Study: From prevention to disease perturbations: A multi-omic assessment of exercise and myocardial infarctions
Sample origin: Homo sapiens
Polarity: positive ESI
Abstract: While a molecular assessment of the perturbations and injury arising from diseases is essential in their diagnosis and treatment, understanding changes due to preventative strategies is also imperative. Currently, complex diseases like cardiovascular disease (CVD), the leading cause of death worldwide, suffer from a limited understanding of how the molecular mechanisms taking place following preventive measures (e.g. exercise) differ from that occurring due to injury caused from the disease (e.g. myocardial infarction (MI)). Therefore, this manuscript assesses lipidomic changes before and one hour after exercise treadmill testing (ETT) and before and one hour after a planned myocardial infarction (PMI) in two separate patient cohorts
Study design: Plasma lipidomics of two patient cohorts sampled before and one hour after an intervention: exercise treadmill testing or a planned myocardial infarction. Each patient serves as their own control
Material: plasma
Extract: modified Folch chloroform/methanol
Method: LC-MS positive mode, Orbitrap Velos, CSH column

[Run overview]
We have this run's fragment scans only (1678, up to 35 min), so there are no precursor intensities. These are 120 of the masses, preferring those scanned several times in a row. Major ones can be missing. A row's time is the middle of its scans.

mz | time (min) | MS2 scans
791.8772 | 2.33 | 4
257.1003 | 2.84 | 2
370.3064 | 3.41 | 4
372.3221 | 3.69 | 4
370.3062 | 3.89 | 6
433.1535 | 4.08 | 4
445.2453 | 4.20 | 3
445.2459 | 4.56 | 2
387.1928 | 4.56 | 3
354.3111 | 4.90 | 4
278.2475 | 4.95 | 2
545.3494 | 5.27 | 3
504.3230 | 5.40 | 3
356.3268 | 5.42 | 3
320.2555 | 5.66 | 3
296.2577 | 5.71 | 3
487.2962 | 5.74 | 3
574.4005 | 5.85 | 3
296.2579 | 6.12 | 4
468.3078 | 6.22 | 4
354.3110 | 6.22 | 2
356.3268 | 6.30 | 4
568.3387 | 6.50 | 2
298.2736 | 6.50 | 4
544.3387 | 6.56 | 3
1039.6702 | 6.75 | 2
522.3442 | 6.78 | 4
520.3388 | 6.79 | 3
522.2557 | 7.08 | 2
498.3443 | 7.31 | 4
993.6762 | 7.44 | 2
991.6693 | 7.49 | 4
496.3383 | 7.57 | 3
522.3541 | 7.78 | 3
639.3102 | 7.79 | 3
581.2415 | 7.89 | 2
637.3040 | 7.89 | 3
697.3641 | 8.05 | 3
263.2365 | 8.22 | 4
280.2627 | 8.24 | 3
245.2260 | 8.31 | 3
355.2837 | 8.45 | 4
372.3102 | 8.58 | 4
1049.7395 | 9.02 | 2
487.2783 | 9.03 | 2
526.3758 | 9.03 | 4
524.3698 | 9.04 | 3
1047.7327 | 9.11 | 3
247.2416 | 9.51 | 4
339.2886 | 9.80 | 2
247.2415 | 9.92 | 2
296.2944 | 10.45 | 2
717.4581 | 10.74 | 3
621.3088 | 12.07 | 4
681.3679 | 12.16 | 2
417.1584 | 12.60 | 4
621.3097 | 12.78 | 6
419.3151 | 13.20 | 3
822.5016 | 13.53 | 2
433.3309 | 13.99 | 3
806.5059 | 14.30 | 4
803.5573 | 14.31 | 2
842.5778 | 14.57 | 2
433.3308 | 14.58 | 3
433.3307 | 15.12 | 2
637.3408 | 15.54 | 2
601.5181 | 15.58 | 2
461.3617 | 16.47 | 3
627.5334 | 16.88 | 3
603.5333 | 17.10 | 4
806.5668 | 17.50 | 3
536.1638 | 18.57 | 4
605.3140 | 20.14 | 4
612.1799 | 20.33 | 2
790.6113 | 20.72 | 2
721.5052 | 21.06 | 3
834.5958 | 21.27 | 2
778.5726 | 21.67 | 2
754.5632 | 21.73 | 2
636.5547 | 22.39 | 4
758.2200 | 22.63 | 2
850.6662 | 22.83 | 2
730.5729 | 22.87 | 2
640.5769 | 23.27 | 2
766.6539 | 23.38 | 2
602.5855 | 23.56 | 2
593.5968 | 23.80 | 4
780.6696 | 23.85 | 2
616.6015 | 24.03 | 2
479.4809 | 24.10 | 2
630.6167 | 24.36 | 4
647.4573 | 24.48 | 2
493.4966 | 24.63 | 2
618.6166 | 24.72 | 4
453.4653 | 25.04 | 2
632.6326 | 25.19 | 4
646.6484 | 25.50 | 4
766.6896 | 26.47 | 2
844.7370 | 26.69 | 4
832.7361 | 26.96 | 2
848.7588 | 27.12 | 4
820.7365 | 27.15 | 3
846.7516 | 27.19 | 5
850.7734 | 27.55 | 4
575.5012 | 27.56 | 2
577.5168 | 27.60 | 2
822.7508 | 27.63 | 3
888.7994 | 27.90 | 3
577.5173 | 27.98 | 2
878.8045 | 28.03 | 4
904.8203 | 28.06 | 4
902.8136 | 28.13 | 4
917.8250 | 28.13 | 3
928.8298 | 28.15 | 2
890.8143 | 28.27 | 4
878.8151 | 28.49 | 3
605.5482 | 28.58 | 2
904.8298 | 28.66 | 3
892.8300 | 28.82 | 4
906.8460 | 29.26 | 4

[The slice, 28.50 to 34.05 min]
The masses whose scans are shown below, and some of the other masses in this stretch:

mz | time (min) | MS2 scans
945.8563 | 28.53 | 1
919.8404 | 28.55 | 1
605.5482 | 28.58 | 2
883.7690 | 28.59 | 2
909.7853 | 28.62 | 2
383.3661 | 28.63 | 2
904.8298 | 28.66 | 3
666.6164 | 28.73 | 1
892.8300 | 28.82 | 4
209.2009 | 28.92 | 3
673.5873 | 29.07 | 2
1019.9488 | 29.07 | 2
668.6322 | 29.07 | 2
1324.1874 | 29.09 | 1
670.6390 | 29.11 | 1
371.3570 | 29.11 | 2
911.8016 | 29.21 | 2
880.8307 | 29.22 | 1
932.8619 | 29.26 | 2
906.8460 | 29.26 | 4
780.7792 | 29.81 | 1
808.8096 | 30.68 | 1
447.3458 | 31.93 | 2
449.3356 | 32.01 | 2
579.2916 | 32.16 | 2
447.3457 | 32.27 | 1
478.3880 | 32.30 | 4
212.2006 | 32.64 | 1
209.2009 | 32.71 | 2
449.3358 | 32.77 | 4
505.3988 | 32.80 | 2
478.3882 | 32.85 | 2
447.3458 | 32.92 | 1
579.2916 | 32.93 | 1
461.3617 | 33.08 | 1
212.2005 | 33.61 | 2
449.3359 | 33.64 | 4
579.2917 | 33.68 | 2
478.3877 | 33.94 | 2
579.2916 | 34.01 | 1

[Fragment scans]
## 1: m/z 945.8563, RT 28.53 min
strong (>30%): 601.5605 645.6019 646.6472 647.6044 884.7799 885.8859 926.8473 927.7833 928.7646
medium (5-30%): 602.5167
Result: Tentative composition C59H113N2O6+. This ion alone may not settle the call.

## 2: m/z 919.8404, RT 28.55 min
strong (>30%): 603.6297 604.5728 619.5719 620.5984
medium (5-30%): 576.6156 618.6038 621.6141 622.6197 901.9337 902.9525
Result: Tentative composition C57H111N2O6+. A better scan would help confirm this.

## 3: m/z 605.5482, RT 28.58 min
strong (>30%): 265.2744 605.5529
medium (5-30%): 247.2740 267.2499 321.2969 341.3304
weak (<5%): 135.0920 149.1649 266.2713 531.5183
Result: Ion formula C39H73O4+; adduct and structure open. A better scan would help confirm this.

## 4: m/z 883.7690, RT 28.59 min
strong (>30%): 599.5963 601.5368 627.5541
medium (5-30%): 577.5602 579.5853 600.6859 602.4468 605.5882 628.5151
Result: Ion C55H104NaO6+, likely [M+Na]+ of C55H104O6; structure open. Class: Glycerolipids. A better scan would help confirm this.
Peak assignments: m/z 599.5963 C38H79O4+; m/z 605.5882 C40H77O3+; m/z 627.5541 C38H75O6+

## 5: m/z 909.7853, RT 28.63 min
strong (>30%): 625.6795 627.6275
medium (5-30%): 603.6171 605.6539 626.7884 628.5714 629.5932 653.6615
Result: Ion formula C57H106NaO6+; adduct and structure open. A better scan would help confirm this.

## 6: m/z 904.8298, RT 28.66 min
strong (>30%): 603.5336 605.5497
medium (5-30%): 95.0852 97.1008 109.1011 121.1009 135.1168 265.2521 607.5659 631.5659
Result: triacylglycerol; TG 54:2; C57H106O6; [M+NH4]+.
Peak assignments: m/z 95.0852 C7H11+; m/z 97.1008 C7H13+; m/z 109.1011 C8H13+; m/z 121.1009 C9H13+; m/z 135.1168 C10H15+; m/z 265.2521 C18H33O+; m/z 603.5336 C39H71O4+; m/z 605.5497 C39H73O4+; m/z 607.5659 C39H75O4+; m/z 631.5659 C41H75O4+

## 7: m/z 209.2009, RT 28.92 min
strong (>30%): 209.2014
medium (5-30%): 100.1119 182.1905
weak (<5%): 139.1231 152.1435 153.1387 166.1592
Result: Ion C13H25N2+, likely [M+H]+ of C13H24N2; structure open.
Peak assignments: m/z 100.1119 C6H14N+ (loss of C7H11N); m/z 139.1231 C8H15N2+ (loss of C5H10); m/z 152.1435 C10H18N+ (loss of C3H7N); m/z 153.1387 C9H17N2+ (loss of C4H8); m/z 166.1592 C11H20N+ (loss of C2H5N); m/z 182.1905 C12H24N+ (loss of HCN); m/z 209.2014 C13H25N2+ precursor

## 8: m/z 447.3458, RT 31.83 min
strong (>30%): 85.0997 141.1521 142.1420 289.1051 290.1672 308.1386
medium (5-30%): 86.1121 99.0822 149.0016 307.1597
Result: Tentative composition C28H47O4+. Some main peaks are unassigned, so the spectrum may be mixed.

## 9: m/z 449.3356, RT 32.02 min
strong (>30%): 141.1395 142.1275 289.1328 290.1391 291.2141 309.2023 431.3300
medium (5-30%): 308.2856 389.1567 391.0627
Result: Tentative composition C26H45N2O4+. A better scan would help confirm this. Some main peaks are unassigned, so the spectrum may be mixed.

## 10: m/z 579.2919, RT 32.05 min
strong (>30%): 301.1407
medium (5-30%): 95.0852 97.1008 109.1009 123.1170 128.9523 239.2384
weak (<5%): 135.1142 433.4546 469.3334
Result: Tentative composition C32H44NaO8+.
Peak assignments: m/z 95.0852 C7H11+; m/z 97.1008 C7H13+; m/z 109.1009 C8H13+; m/z 123.1170 C9H15+; m/z 301.1407 C16H22NaO4+

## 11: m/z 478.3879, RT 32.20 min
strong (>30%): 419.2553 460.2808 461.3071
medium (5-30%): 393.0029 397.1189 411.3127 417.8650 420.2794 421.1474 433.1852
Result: Tentative composition C29H52NO4+. Some main peaks are unassigned, so the spectrum may be mixed.

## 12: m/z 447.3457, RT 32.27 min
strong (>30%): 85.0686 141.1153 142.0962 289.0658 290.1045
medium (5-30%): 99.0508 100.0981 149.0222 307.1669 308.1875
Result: Tentative composition C28H47O4+. A better scan would help confirm this. Some main peaks are unassigned, so the spectrum may be mixed.

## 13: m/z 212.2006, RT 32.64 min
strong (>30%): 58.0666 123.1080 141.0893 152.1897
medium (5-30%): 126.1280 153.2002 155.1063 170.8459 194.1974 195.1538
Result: Tentative composition C13H26NO+. A better scan would help confirm this. Some main peaks are unassigned, so the spectrum may be mixed.

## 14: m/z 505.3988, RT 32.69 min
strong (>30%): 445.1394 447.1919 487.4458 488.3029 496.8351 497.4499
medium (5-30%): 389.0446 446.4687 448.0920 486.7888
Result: Tentative composition C30H53N2O4+. A better scan would help confirm this. Some main peaks are unassigned, so the spectrum may be mixed.

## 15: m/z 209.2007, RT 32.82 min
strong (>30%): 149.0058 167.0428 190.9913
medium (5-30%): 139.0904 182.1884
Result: Likely siloxane background ion. A better scan would help confirm this.

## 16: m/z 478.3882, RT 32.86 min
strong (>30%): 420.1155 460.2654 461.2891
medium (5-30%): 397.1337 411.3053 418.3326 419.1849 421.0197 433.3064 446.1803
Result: Tentative composition C29H52NO4+. Some main peaks are unassigned, so the spectrum may be mixed.

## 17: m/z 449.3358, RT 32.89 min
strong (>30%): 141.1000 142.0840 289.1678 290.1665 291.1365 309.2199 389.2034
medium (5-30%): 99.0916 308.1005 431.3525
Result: Tentative composition C26H45N2O4+. A better scan would help confirm this. Some main peaks are unassigned, so the spectrum may be mixed.

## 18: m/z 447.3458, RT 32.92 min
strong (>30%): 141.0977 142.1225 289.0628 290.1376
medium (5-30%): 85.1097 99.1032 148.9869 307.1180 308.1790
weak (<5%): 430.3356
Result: Tentative composition C28H47O4+. A better scan would help confirm this. Some main peaks are unassigned, so the spectrum may be mixed.

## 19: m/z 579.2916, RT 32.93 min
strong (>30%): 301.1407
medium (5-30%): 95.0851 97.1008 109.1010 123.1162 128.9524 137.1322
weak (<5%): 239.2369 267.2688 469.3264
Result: Tentative composition C32H44NaO8+.
Peak assignments: m/z 95.0851 C7H11+; m/z 97.1008 C7H13+; m/z 109.1010 C8H13+; m/z 123.1162 C9H15+; m/z 137.1322 C10H17+; m/z 239.2369 C16H31O+; m/z 267.2688 C18H35O+; m/z 301.1407 C16H22NaO4+

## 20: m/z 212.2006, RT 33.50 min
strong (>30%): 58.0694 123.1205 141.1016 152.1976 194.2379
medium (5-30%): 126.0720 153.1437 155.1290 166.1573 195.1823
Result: Tentative composition C13H26NO+. Some main peaks are unassigned, so the spectrum may be mixed.

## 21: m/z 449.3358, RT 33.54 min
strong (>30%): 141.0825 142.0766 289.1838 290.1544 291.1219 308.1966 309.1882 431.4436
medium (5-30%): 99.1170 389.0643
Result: Tentative composition C26H45N2O4+. A better scan would help confirm this. Some main peaks are unassigned, so the spectrum may be mixed.

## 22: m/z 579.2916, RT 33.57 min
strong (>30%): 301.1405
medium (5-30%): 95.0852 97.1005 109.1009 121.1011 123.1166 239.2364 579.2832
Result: Tentative composition C32H44NaO8+.
Peak assignments: m/z 95.0852 C7H11+; m/z 97.1005 C7H13+; m/z 109.1009 C8H13+; m/z 121.1011 C9H13+; m/z 123.1166 C9H15+; m/z 239.2364 C16H31O+; m/z 301.1405 C16H22NaO4+

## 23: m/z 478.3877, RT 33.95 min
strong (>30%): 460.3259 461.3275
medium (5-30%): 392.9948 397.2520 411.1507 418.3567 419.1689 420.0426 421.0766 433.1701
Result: Tentative composition C29H52NO4+. Some main peaks are unassigned, so the spectrum may be mixed.

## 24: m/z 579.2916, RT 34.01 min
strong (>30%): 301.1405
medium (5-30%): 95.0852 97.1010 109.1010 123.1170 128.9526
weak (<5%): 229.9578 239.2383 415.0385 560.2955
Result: Tentative composition C32H44NaO8+.
Peak assignments: m/z 95.0852 C7H11+; m/z 97.1010 C7H13+; m/z 109.1010 C8H13+; m/z 123.1170 C9H15+; m/z 301.1405 C16H22NaO4+

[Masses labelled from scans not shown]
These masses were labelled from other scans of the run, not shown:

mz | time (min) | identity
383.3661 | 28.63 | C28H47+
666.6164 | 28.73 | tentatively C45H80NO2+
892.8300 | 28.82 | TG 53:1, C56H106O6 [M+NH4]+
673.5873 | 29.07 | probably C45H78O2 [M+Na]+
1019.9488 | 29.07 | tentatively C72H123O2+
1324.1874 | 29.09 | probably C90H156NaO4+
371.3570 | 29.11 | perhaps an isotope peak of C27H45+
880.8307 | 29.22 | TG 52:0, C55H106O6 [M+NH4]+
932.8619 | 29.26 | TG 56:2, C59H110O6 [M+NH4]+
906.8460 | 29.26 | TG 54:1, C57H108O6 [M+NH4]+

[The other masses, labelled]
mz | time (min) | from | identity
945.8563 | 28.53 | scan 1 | tentatively C59H113N2O6+
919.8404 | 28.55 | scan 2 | tentatively C57H111N2O6+
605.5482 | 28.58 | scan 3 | probably C39H73O4+
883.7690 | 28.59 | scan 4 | probably C55H104O6 [M+Na]+
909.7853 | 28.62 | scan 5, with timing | probably [M+Na]+ of the molecule that gives 904.8298 (TG 54:2)
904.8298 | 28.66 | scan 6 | TG 54:2, C57H106O6 [M+NH4]+
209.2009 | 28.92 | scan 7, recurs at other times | probably C13H24N2 [M+H]+ (perhaps background, or a peak's tail)
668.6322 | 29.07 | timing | probably [M+NH4]+ of the molecule that gives 673.5873 (C45H78O2)
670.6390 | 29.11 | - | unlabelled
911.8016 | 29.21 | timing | probably [M+Na]+ of the molecule that gives 906.8460 (TG 54:1)
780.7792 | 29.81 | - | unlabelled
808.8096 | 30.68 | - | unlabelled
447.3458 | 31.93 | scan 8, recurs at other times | tentatively C28H47O4+ (the spectrum may be mixed) (perhaps background, or a peak's tail)
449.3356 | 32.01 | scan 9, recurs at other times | tentatively C26H45N2O4+ (the spectrum may be mixed) (perhaps background, or a peak's tail)
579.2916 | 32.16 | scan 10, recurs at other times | tentatively C32H44NaO8+ (perhaps background, or a peak's tail)
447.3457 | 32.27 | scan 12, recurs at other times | tentatively C28H47O4+ (the spectrum may be mixed) (perhaps background, or a peak's tail)
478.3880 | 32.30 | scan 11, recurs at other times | tentatively C29H52NO4+ (the spectrum may be mixed) (perhaps background, or a peak's tail)
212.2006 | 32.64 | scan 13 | tentatively C13H26NO+ (the spectrum may be mixed)
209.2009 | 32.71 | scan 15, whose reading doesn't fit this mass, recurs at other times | unlabelled (perhaps background, or a peak's tail)
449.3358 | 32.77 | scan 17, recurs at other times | tentatively C26H45N2O4+ (the spectrum may be mixed) (perhaps background, or a peak's tail)
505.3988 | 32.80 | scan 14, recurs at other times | tentatively C30H53N2O4+ (the spectrum may be mixed) (perhaps background, or a peak's tail)
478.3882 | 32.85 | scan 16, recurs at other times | tentatively C29H52NO4+ (the spectrum may be mixed) (perhaps background, or a peak's tail)
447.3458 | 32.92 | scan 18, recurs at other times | tentatively C28H47O4+ (the spectrum may be mixed) (perhaps background, or a peak's tail)
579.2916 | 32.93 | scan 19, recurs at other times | tentatively C32H44NaO8+ (perhaps background, or a peak's tail)
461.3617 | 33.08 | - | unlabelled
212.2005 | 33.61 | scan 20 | tentatively C13H26NO+ (the spectrum may be mixed)
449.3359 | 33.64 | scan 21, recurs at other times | tentatively C26H45N2O4+ (the spectrum may be mixed) (perhaps background, or a peak's tail)
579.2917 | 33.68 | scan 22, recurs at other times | tentatively C32H44NaO8+ (perhaps background, or a peak's tail)
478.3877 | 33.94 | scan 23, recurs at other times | tentatively C29H52NO4+ (the spectrum may be mixed) (perhaps background, or a peak's tail)
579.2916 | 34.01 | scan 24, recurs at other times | tentatively C32H44NaO8+ (perhaps background, or a peak's tail)

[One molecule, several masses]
- At 28.66 min, 2 masses probably come from one molecule, TG 54:2 (C57H106O6): 904.8298 [M+NH4]+ and 909.7853 [M+Na]+.
- At 29.07 min, 2 masses probably come from one molecule, C45H78O2: 673.5873 [M+Na]+ and 668.6322 [M+NH4]+.
- At 29.26 min, 2 masses probably come from one molecule, TG 54:1 (C57H108O6): 906.8460 [M+NH4]+ and 911.8016 [M+Na]+.